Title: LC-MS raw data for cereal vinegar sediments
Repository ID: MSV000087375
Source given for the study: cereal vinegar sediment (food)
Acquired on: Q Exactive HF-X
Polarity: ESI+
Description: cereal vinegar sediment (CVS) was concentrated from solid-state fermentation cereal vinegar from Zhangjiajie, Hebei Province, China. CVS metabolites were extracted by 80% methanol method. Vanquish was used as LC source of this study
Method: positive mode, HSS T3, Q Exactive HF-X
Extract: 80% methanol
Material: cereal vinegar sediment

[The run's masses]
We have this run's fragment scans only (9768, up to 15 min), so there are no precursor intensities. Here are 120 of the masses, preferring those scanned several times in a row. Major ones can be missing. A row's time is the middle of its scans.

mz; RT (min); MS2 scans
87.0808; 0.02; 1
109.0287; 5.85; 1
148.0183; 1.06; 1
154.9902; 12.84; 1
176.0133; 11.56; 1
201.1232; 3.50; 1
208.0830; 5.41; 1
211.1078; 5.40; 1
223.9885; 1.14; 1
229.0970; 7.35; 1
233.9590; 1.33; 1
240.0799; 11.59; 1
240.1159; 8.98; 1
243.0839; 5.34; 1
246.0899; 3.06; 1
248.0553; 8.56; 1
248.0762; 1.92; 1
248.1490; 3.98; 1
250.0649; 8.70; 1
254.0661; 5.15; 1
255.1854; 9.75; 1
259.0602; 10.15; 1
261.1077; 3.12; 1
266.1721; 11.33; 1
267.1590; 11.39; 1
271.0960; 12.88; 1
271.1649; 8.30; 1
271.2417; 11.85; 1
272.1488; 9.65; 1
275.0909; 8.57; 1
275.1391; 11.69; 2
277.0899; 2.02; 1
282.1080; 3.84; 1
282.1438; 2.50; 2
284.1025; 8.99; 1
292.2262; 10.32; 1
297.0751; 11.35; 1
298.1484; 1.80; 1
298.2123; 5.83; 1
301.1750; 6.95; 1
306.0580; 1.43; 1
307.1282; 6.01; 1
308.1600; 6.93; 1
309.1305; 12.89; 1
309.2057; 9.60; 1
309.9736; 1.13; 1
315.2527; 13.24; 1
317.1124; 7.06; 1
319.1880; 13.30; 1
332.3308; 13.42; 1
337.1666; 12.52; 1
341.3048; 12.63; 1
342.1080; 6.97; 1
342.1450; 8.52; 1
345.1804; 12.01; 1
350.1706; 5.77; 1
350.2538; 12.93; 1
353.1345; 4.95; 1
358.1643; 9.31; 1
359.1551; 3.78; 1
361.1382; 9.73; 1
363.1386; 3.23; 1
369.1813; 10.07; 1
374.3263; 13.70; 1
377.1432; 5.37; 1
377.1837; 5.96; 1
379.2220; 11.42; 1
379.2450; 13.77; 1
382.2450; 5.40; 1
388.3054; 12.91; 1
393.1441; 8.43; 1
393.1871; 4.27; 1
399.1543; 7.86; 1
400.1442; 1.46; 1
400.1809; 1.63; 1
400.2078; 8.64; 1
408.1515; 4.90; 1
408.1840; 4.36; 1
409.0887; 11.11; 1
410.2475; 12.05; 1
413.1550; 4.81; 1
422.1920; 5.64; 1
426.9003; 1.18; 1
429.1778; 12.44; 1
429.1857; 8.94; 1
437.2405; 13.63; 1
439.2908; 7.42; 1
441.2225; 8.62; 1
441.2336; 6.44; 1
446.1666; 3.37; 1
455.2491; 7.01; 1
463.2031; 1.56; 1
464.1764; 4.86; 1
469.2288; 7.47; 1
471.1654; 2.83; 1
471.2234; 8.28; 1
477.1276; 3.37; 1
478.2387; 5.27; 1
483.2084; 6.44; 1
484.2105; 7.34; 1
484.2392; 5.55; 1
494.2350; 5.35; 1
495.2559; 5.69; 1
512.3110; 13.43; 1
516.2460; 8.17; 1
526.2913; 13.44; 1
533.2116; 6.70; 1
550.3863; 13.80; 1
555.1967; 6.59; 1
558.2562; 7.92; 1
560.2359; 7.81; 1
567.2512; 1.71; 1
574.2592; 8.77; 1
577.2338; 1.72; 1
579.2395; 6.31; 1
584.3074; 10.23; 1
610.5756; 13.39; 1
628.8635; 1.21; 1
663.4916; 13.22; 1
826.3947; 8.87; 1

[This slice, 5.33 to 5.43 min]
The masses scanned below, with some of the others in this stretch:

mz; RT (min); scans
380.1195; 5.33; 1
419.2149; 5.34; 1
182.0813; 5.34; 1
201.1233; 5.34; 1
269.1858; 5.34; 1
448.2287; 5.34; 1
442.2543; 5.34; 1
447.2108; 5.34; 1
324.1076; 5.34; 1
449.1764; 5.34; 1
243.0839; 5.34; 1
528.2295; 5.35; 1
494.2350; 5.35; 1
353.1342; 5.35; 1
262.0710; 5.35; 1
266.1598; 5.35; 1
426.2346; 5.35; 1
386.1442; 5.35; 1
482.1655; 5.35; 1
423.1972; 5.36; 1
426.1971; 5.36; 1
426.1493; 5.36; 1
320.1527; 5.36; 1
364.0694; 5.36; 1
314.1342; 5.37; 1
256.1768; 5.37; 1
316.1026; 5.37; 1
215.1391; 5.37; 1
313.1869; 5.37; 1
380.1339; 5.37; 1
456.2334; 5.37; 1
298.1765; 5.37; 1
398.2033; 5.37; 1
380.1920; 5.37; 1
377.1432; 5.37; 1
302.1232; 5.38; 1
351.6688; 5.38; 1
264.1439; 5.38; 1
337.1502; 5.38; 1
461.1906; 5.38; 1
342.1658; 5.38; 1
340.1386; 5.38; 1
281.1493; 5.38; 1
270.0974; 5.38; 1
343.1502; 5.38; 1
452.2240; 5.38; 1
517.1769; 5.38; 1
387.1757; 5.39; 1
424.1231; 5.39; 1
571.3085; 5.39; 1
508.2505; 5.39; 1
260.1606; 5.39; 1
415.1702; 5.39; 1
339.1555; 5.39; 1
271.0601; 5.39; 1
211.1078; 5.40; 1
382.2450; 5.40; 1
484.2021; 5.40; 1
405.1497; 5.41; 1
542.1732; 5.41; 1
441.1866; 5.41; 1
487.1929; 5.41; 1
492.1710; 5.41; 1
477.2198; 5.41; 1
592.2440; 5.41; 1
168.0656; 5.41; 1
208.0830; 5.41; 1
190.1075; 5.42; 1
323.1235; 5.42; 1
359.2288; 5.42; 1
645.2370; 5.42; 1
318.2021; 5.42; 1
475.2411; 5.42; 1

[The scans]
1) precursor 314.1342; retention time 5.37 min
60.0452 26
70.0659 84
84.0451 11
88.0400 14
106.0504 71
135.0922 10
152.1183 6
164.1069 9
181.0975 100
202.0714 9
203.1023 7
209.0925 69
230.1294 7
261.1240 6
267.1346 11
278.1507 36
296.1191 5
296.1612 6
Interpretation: Likely formula C13H19N3O6 ([M+H]+, ion C13H20N3O6+). Class: Polypeptides.
Peak formulas, by exact mass: 209.0925 C10H13N2O3+ (loss of C3H7NO3); 202.0714 C8H12NO5+ (loss of C5H8N2O); 181.0975 C9H13N2O2+ (loss of C4H7NO4); 164.1069 C10H14NO+ (loss of C3H6N2O5); 152.1183 C8H14N3+ (loss of C5H6O6); 135.0922 C8H11N2+ (loss of C5H9NO6); 106.0504 C3H8NO3+; 88.0400 C3H6NO2+; 84.0451 C4H6NO+; 70.0659 C4H8N+; 60.0452 C2H6NO+

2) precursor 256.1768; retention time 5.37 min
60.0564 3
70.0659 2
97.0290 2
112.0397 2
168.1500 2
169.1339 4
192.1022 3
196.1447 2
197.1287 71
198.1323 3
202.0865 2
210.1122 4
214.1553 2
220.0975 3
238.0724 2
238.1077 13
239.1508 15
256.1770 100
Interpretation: Likely formula C11H21N5O2 ([M+H]+, ion C11H22N5O2+). Class: Carboxylic acids and derivatives.
Peak formulas, by exact mass: 256.1770 precursor; 239.1508 C11H19N4O2+ (loss of NH3); 197.1287 C10H17N2O2+ (loss of CH5N3); 169.1339 C9H17N2O+ (loss of C2H5N3O)

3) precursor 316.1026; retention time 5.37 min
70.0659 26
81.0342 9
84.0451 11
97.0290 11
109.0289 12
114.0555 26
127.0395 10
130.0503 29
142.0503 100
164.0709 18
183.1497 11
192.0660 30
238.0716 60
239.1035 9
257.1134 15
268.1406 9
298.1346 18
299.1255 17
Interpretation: Composition C13H18NO8+; not identified further.
Peak formulas, by exact mass: 238.0716 C11H12NO5+ (loss of C2H6O3); 192.0660 C10H10NO3+ (loss of C3H8O5); 164.0709 C9H10NO2+ (loss of C4H8O6); 142.0503 C6H8NO3+ (loss of C7H10O5); 130.0503 C5H8NO3+ (loss of C8H10O5); 127.0395 C6H7O3+ (loss of C7H11NO5); 114.0555 C5H8NO2+; 109.0289 C6H5O2+; 97.0290 C5H5O2+; 84.0451 C4H6NO+; 81.0342 C5H5O+; 70.0659 C4H8N+

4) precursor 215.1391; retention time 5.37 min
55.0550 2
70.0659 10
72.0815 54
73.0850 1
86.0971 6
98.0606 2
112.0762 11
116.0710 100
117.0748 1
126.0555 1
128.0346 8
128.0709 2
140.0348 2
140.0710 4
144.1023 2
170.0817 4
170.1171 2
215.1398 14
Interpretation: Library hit: Valylproline; C10H18N2O3; [M+H]+; CC(C)C(N)C(=O)N1CCCC1C(=O)O. Class: Organic acids and derivatives / Carboxylic acids and derivatives.
Peak formulas, by exact mass: 215.1398 precursor; 170.0817 C8H12NO3+ (loss of C2H7N); 116.0710 C5H10NO2+ (piece *N1CCCC1C(=O)O); 86.0971 C5H12N+ (loss of C5H7NO3); 72.0815 C4H10N+ valine immonium; 70.0659 C4H8N+ pyrrolinium (proline/pyrrolidine immonium); 55.0550 C4H7+ (loss of C6H12N2O3)

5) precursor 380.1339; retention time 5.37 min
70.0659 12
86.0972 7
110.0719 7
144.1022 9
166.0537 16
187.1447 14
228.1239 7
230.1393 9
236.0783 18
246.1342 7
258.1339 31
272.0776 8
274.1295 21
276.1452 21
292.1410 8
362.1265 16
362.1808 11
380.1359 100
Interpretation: Low-mass fragments fit 144.1022 C7H14NO2+, 110.0719 C5H8N3+, 86.0972 C5H12N+, 70.0659 C4H8N+. Possible markers: 110.0719 (histidine immonium), 86.0972 (leucine or isoleucine immonium), 70.0659 (proline immonium).

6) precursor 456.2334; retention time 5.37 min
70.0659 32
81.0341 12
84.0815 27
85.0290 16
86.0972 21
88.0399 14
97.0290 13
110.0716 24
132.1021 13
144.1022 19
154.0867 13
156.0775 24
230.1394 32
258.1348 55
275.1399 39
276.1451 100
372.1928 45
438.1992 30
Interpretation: Ion formula probably C21H34N3O8+.
Peak formulas, by exact mass: 372.1928 C20H26N3O4+; 276.1451 C12H22NO6+ (loss of C9H12N2O2); 275.1399 C15H19N2O3+ (loss of C6H15NO5); 258.1348 C12H20NO5+ (loss of C9H14N2O3); 230.1394 C11H20NO4+; 156.0775 C6H10N3O2+; 154.0867 C8H12NO2+; 144.1022 C7H14NO2+; 132.1021 C6H14NO2+; 110.0716 C5H8N3+; 97.0290 C5H5O2+; 88.0399 C3H6NO2+; 86.0972 C5H12N+; 85.0290 C4H5O2+; 84.0815 C5H10N+; 81.0341 C5H5O+; 70.0659 C4H8N+

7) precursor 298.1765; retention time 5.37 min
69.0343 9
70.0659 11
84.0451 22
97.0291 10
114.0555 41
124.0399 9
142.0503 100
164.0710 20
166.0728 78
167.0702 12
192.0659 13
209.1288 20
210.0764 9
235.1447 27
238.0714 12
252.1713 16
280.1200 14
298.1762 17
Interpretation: Ion formula probably C14H24N3O4+.
Peak formulas, by exact mass: 298.1762 precursor; 252.1713 C13H22N3O2+ (loss of CH2O2); 235.1447 C13H19N2O2+ (loss of CH5NO2); 210.0764 C10H12NO4+ (loss of C4H12N2); 209.1288 C11H17N2O2+ (loss of C3H7NO2); 167.0702 C9H11O3+ (loss of C5H13N3O); 164.0710 C9H10NO2+ (loss of C5H14N2O2); 142.0503 C6H8NO3+ (loss of C8H16N2O); 124.0399 C6H6NO2+ (loss of C8H18N2O2); 114.0555 C5H8NO2+ (loss of C9H16N2O2); 97.0291 C5H5O2+; 84.0451 C4H6NO+; 70.0659 C4H8N+; 69.0343 C4H5O+

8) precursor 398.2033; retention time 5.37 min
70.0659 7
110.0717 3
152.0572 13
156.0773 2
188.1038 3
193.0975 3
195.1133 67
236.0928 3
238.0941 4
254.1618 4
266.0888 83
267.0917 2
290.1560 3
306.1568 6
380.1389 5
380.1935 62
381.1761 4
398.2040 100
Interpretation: Ion formula probably C17H28N5O6+. This spectrum alone may not be enough to confirm it.
Peak formulas, by exact mass: 398.2040 precursor; 380.1935 C17H26N5O5+ (loss of H2O); 306.1568 C14H20N5O3+ (loss of C3H8O3); 266.0888 C10H12N5O4+ (loss of C7H16O2); 238.0941 C9H12N5O3+ (loss of C8H16O3); 195.1133 C10H15N2O2+; 152.0572 C5H6N5O+; 70.0659 C4H8N+

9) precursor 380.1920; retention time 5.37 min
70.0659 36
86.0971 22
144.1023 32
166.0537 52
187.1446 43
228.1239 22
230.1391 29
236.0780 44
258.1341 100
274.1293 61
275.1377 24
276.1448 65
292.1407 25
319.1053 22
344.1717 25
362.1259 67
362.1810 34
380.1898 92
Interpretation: Neutral losses: 2 H2O to 344.1717. Low-mass fragments fit 144.1023 C7H14NO2+, 86.0971 C5H12N+, 70.0659 C4H8N+. Possible markers: 86.0971 (leucine or isoleucine immonium), 70.0659 (proline immonium).

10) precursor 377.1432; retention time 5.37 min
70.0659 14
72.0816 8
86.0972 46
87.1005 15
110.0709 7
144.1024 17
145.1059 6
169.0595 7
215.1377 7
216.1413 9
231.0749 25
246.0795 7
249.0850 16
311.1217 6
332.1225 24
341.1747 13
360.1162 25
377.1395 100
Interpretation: Neutral losses: CH3NO to 332.1225. Low-mass fragments fit 144.1024 C7H14NO2+, 86.0972 C5H12N+, 72.0816 C4H10N+, 70.0659 C4H8N+. Possible markers: 86.0972 (leucine or isoleucine immonium), 70.0659 (proline immonium).

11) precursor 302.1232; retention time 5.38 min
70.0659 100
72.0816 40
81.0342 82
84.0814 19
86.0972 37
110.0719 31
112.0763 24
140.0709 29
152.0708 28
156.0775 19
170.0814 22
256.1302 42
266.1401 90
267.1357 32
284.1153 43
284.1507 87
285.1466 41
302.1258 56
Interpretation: Ion formula probably C13H20NO7+. This spectrum alone may not be enough to confirm it.
Chance of each structure for C13H19NO7 [M+H]+: CCC1=C(C)C(=O)N(C2OC(CO)C(O)C(O)C2O)C1=O 28%; not listed 72%
Peak formulas, by exact mass: 302.1258 precursor; 170.0814 C8H12NO3+ (loss of C5H8O4); 152.0708 C8H10NO2+ (loss of C5H10O5); 140.0709 C7H10NO2+ (loss of C6H10O5); 112.0763 C6H10NO+ (loss of C7H10O6); 86.0972 C5H12N+; 84.0814 C5H10N+; 81.0342 C5H5O+; 72.0816 C4H10N+; 70.0659 C4H8N+

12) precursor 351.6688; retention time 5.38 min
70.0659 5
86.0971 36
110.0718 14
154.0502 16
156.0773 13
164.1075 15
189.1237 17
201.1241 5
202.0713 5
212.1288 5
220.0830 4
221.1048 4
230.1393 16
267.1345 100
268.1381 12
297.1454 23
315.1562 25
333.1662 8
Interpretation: Low-mass fragments fit 110.0718 C5H8N3+, 86.0971 C5H12N+. Possible markers: 86.0971 (leucine or isoleucine immonium).

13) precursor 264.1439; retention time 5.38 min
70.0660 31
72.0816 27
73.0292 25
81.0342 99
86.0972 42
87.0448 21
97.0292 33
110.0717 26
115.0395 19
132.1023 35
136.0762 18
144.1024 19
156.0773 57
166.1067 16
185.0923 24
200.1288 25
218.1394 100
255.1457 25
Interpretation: Likely formula C11H21NO6 ([M+H]+, ion C11H22NO6+). Class: Carboxylic acids and derivatives.
Peak formulas, by exact mass: 218.1394 C10H20NO4+ (loss of CH2O2); 200.1288 C10H18NO3+ (loss of CH2O2 + H2O); 144.1024 C7H14NO2+ (loss of C4H8O4); 136.0762 C8H10NO+; 132.1023 C6H14NO2+ (loss of C5H8O4); 115.0395 C5H7O3+ (loss of C6H15NO3); 97.0292 C5H5O2+; 87.0448 C4H7O2+ (loss of C7H15NO4); 86.0972 C5H12N+ (loss of C6H10O6); 81.0342 C5H5O+; 73.0292 C3H5O2+ (loss of C8H17NO4); 72.0816 C4H10N+ (loss of C7H12O6); 70.0660 C4H8N+ (loss of C7H14O6)

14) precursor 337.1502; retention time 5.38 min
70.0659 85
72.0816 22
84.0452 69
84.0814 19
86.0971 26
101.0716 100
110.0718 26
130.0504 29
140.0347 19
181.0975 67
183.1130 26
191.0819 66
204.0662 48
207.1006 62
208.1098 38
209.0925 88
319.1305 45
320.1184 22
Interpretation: Candidate ion formulas, none certain: C15H21N4O5+ 0.49. Neutral losses: C5H7NO3 to 208.1098. Low-mass fragments fit 140.0347 C6H6NO3+, 130.0504 C5H8NO3+, 110.0718 C5H8N3+, 101.0716 C4H9N2O+, 86.0971 C5H12N+, 84.0814 C5H10N+, 84.0452 C4H6NO+, 70.0659 C4H8N+. Possible markers: 110.0718 (histidine immonium), 86.0971 (leucine or isoleucine immonium), 84.0814 (lysine or pipecolate immonium).

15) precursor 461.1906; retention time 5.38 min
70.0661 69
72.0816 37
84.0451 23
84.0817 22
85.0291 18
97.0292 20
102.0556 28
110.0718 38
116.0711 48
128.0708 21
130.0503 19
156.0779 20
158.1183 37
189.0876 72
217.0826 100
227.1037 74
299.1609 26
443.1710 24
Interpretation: Low-mass fragments fit 158.1183 C8H16NO2+, 156.0779 C6H10N3O2+, 130.0503 C5H8NO3+, 128.0708 C6H10NO2+, 116.0711 C5H10NO2+, 110.0718 C5H8N3+, 102.0556 C4H8NO2+, 97.0292 C5H5O2+, 85.0291 C4H5O2+, 84.0451 C4H6NO+, 72.0816 C4H10N+. Possible markers: 110.0718 (histidine immonium), 84.0451 (glutamate or glutamine fragment).

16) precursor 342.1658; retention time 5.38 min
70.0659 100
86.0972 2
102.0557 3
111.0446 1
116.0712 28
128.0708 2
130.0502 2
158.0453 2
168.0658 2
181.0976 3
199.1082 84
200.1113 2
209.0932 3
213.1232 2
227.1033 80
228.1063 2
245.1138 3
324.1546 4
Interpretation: [M+H]+ of C15H23N3O6; probably Pro-Glu-Pro, O=C(O)CCC(NC(=O)C1CCCN1)C(=O)N1CCCC1C(=O)O or a near isomer. Class: Polypeptides.
Peak formulas, by exact mass: 227.1033 C10H15N2O4+ (loss of C5H9NO2); 199.1082 C9H15N2O3+ (loss of C6H9NO3); 116.0712 C5H10NO2+; 70.0659 C4H8N+

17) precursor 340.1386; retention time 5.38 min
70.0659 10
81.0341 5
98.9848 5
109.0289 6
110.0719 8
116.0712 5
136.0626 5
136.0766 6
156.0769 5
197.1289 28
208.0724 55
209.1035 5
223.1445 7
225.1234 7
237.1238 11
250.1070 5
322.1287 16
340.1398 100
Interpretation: Ion formula probably C16H22NO7+. A better scan would help confirm this.

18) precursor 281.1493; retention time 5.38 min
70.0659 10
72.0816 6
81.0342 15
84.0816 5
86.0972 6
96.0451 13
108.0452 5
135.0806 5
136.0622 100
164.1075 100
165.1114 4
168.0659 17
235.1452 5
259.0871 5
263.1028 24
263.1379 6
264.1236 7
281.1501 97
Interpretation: Likely formula C14H20N2O4 ([M+H]+, ion C14H21N2O4+). Class: Carboxylic acids and derivatives.
Peak formulas, by exact mass: 281.1501 precursor; 264.1236 C14H18NO4+ (loss of NH3); 235.1452 C13H19N2O2+ (loss of CH2O2); 168.0659 C8H10NO3+ (loss of C6H11NO); 164.1075 C10H14NO+ (loss of C4H7NO3); 135.0806 C9H11O+ (loss of C5H10N2O3); 108.0452 C6H6NO+ (loss of C8H15NO3); 96.0451 C5H6NO+ (loss of C9H15NO3); 86.0972 C5H12N+ (loss of C9H9NO4); 84.0816 C5H10N+ (loss of C9H11NO4); 81.0342 C5H5O+; 72.0816 C4H10N+; 70.0659 C4H8N+

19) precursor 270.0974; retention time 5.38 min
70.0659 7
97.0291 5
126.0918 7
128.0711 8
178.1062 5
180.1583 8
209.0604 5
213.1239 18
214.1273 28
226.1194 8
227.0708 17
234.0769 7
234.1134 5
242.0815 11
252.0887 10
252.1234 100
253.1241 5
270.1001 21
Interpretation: Low-mass fragments fit 128.0711 C6H10NO2+, 126.0918 C7H12NO+, 97.0291 C5H5O2+, 70.0659 C4H8N+.

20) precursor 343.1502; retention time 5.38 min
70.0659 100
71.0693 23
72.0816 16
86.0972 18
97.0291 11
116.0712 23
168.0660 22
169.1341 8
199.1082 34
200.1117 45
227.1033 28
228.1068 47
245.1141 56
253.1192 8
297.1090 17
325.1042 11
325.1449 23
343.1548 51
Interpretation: Neutral losses: C2H6O to 297.1090. Low-mass fragments fit 169.1341 C9H17N2O+, 168.0660 C8H10NO3+, 116.0712 C5H10NO2+, 97.0291 C5H5O2+, 86.0972 C5H12N+, 72.0816 C4H10N+, 70.0659 C4H8N+. Possible markers: 86.0972 (leucine or isoleucine immonium), 70.0659 (proline immonium).

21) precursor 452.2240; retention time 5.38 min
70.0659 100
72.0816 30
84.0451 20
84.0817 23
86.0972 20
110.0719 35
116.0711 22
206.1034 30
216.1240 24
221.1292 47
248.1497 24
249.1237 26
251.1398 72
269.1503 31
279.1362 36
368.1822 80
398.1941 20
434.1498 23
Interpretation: Neutral losses: 3 H2O to 398.1941. Low-mass fragments fit 116.0711 C5H10NO2+, 110.0719 C5H8N3+, 86.0972 C5H12N+, 84.0451 C4H6NO+, 70.0659 C4H8N+. Possible markers: 110.0719 (histidine immonium), 86.0972 (leucine or isoleucine immonium), 84.0451 (glutamate or glutamine fragment).

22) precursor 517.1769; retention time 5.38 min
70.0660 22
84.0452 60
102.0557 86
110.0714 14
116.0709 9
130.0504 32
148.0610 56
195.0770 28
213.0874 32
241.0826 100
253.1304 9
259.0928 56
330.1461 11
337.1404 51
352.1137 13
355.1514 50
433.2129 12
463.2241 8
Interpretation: Composition C20H29N4O12+; not identified further.
Peak formulas, by exact mass: 355.1514 C16H23N2O7+ (loss of C4H6N2O5); 352.1137 C12H20N2O10+•; 337.1404 C16H21N2O6+ (loss of C4H8N2O6); 330.1461 C17H20N3O4+ (loss of C3H9NO8); 259.0928 C10H15N2O6+; 253.1304 C11H17N4O3+; 241.0826 C10H13N2O5+; 213.0874 C9H13N2O4+; 195.0770 C9H11N2O3+; 148.0610 C5H10NO4+; 130.0504 C5H8NO3+; 116.0709 C5H10NO2+; 110.0714 C5H8N3+; 102.0557 C4H8NO2+; 84.0452 C4H6NO+; 70.0660 C4H8N+

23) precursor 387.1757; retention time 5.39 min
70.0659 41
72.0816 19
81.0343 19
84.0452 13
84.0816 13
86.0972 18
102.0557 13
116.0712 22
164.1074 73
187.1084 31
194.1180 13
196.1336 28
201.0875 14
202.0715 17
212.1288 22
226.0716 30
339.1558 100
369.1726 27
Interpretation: Candidate ion formulas, none certain: C17H27N2O8+ 0.60. If C17H27N2O8+: peaks explained: 339.1558 C16H23N2O6+, 226.0716 C10H12NO5+, 212.1288 C11H18NO3+, 202.0715 C8H12NO5+, 201.0875 C8H13N2O4+, 196.1336 C11H18NO2+, 194.1180 C11H16NO2+, 187.1084 C8H15N2O3+, 164.1074 C10H14NO+, 116.0712 C5H10NO2+, 102.0557 C4H8NO2+, 86.0972 C5H12N+, 84.0816 C5H10N+, 84.0452 C4H6NO+, 81.0343 C5H5O+, 72.0816 C4H10N+, 70.0659 C4H8N+.

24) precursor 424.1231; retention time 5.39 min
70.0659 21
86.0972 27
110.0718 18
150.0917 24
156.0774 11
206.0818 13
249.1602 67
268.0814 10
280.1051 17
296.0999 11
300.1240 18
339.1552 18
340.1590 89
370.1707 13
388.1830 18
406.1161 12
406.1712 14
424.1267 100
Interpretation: Low-mass fragments fit 156.0774 C6H10N3O2+, 150.0917 C9H12NO+, 110.0718 C5H8N3+, 86.0972 C5H12N+, 70.0659 C4H8N+. Possible markers: 110.0718 (histidine immonium), 86.0972 (leucine or isoleucine immonium), 70.0659 (proline immonium).

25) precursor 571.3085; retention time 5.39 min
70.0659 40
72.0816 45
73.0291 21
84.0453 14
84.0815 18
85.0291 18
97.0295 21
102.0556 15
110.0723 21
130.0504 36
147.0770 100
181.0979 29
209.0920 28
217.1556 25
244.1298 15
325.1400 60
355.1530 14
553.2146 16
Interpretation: Low-mass fragments fit 147.0770 C5H11N2O3+, 130.0504 C5H8NO3+, 102.0556 C4H8NO2+, 85.0291 C4H5O2+, 84.0815 C5H10N+, 84.0453 C4H6NO+, 73.0291 C3H5O2+, 70.0659 C4H8N+. Possible markers: 84.0815 (lysine or pipecolate immonium), 70.0659 (proline immonium).

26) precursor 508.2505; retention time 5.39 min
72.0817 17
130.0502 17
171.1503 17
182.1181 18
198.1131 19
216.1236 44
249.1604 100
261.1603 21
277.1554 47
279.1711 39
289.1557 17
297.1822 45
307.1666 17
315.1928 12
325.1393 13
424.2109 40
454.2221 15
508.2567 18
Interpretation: Neutral losses: 3 H2O to 454.2221. Low-mass fragments fit 171.1503 C9H19N2O+, 130.0502 C5H8NO3+.

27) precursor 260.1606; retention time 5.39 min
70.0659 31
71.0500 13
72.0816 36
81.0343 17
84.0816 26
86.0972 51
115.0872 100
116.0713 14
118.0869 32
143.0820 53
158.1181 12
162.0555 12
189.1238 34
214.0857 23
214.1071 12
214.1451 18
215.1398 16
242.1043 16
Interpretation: Likely formula C11H21N3O4 ([M+H]+, ion C11H22N3O4+).
Peak formulas, by exact mass: 215.1398 C10H19N2O3+ (loss of CH3NO); 189.1238 C8H17N2O3+ (loss of C3H5NO); 158.1181 C8H16NO2+ (loss of C3H6N2O2); 143.0820 C6H11N2O2+ (loss of C5H11NO2); 118.0869 C5H12NO2+ (loss of C6H10N2O2); 116.0713 C5H10NO2+ (loss of C6H12N2O2); 115.0872 C5H11N2O+ (loss of C6H11NO3); 86.0972 C5H12N+ (loss of C6H10N2O4); 84.0816 C5H10N+ (loss of C6H12N2O4); 81.0343 C5H5O+ (loss of C6H17N3O3); 72.0816 C4H10N+ (loss of C7H12N2O4); 71.0500 C4H7O+ (loss of C7H15N3O3); 70.0659 C4H8N+ (loss of C7H14N2O4)

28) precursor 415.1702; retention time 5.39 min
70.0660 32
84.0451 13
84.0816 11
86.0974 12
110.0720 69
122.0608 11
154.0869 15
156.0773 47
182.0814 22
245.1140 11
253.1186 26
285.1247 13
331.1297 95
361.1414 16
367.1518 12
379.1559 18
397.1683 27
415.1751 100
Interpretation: Ion formula probably C18H27N2O9+. Another ion of the same compound would help confirm this.
Peak formulas, by exact mass: 415.1751 precursor; 367.1518 C17H23N2O7+ (loss of CH4O2); 361.1414 C18H21N2O6+ (loss of 3 H2O); 331.1297 C17H19N2O5+; 285.1247 C16H17N2O3+; 253.1186 C12H17N2O4+ (loss of C6H10O5); 245.1140 C10H17N2O5+ (loss of C8H10O4); 182.0814 C9H12NO3+; 154.0869 C8H12NO2+; 122.0608 C7H8NO+; 86.0974 C5H12N+; 84.0816 C5H10N+; 84.0451 C4H6NO+; 70.0660 C4H8N+

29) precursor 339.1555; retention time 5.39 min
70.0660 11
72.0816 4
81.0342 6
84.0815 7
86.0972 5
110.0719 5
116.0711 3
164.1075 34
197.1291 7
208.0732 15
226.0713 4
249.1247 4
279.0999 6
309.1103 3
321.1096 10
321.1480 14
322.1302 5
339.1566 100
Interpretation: Ion formula probably C16H23N2O6+. A better scan would help confirm this.
Peak formulas, by exact mass: 339.1566 precursor; 322.1302 C16H20NO6+ (loss of NH3); 309.1103 C14H17N2O6+ (loss of C2H6); 249.1247 C13H17N2O3+ (loss of C3H6O3); 226.0713 C10H12NO5+ (loss of C6H11NO); 208.0732 C11H12O4+•; 197.1291 C10H17N2O2+ (loss of C6H6O4); 164.1075 C10H14NO+ (loss of C6H9NO5); 116.0711 C5H10NO2+; 86.0972 C5H12N+; 84.0815 C5H10N+; 81.0342 C5H5O+; 72.0816 C4H10N+; 70.0660 C4H8N+

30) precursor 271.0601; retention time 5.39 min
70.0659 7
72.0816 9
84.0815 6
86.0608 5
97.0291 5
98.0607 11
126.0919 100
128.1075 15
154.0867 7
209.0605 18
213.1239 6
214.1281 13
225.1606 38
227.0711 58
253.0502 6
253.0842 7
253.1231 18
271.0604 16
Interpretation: Neutral losses: CO2 to 227.0711. Low-mass fragments fit 154.0867 C8H12NO2+, 126.0919 C7H12NO+, 98.0607 C5H8NO+, 86.0608 C4H8NO+, 84.0815 C5H10N+, 70.0659 C4H8N+.

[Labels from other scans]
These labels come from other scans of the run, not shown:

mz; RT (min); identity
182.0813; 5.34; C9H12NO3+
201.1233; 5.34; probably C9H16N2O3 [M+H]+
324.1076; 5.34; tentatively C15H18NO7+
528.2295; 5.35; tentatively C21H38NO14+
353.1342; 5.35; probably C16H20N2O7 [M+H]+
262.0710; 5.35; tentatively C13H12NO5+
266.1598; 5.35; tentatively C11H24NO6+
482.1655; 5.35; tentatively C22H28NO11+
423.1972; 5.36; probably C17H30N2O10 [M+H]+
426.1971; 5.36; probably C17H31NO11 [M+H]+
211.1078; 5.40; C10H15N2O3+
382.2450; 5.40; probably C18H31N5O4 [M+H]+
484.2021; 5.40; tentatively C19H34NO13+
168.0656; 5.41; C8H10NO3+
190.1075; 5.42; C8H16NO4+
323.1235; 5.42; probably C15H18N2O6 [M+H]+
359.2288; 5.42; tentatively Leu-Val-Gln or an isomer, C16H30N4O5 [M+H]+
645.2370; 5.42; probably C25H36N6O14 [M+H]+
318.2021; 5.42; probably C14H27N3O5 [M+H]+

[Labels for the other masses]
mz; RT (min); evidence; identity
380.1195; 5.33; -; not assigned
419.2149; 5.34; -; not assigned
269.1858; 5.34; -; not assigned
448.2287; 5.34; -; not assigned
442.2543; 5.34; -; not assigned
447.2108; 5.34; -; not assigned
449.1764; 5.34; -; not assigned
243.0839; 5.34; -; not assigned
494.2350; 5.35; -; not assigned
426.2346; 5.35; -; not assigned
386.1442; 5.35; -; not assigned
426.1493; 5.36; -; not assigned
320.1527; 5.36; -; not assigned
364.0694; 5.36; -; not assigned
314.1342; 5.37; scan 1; probably C13H19N3O6 [M+H]+
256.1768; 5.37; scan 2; probably C11H21N5O2 [M+H]+
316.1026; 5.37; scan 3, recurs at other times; C13H18NO8+ (perhaps background, or a peak's tail)
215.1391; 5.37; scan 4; putatively Valylproline, C10H18N2O3 [M+H]+
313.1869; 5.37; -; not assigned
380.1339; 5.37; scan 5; not assigned
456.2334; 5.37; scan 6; tentatively C21H34N3O8+
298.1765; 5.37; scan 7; tentatively C14H24N3O4+
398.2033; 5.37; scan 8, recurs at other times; tentatively C17H28N5O6+ (perhaps background, or a peak's tail)
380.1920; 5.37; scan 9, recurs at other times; not assigned (perhaps background, or a peak's tail)
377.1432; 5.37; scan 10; not assigned
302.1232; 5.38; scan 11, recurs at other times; tentatively C13H20NO7+ (perhaps background, or a peak's tail)
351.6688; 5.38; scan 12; not assigned
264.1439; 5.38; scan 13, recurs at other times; probably C11H21NO6 [M+H]+ (perhaps background, or a peak's tail)
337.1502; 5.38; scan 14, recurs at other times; not assigned (perhaps background, or a peak's tail)
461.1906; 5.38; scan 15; not assigned
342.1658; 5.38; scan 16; likely Pro-Glu-Pro or an isomer, C15H23N3O6 [M+H]+
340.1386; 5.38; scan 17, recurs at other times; tentatively C16H22NO7+ (perhaps background, or a peak's tail)
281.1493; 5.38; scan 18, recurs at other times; probably C14H20N2O4 [M+H]+ (perhaps background, or a peak's tail)
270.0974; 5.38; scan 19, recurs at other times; not assigned (perhaps background, or a peak's tail)
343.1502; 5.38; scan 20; not assigned
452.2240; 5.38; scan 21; not assigned
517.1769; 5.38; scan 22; C20H29N4O12+
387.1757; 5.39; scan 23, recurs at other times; not assigned (perhaps background, or a peak's tail)
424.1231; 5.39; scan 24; not assigned
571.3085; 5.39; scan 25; not assigned
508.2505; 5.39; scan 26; not assigned
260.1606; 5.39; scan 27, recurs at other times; probably C11H21N3O4 [M+H]+ (perhaps background, or a peak's tail)
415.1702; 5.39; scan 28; tentatively C18H27N2O9+
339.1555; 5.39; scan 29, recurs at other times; tentatively C16H23N2O6+ (perhaps background, or a peak's tail)
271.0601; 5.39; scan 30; not assigned
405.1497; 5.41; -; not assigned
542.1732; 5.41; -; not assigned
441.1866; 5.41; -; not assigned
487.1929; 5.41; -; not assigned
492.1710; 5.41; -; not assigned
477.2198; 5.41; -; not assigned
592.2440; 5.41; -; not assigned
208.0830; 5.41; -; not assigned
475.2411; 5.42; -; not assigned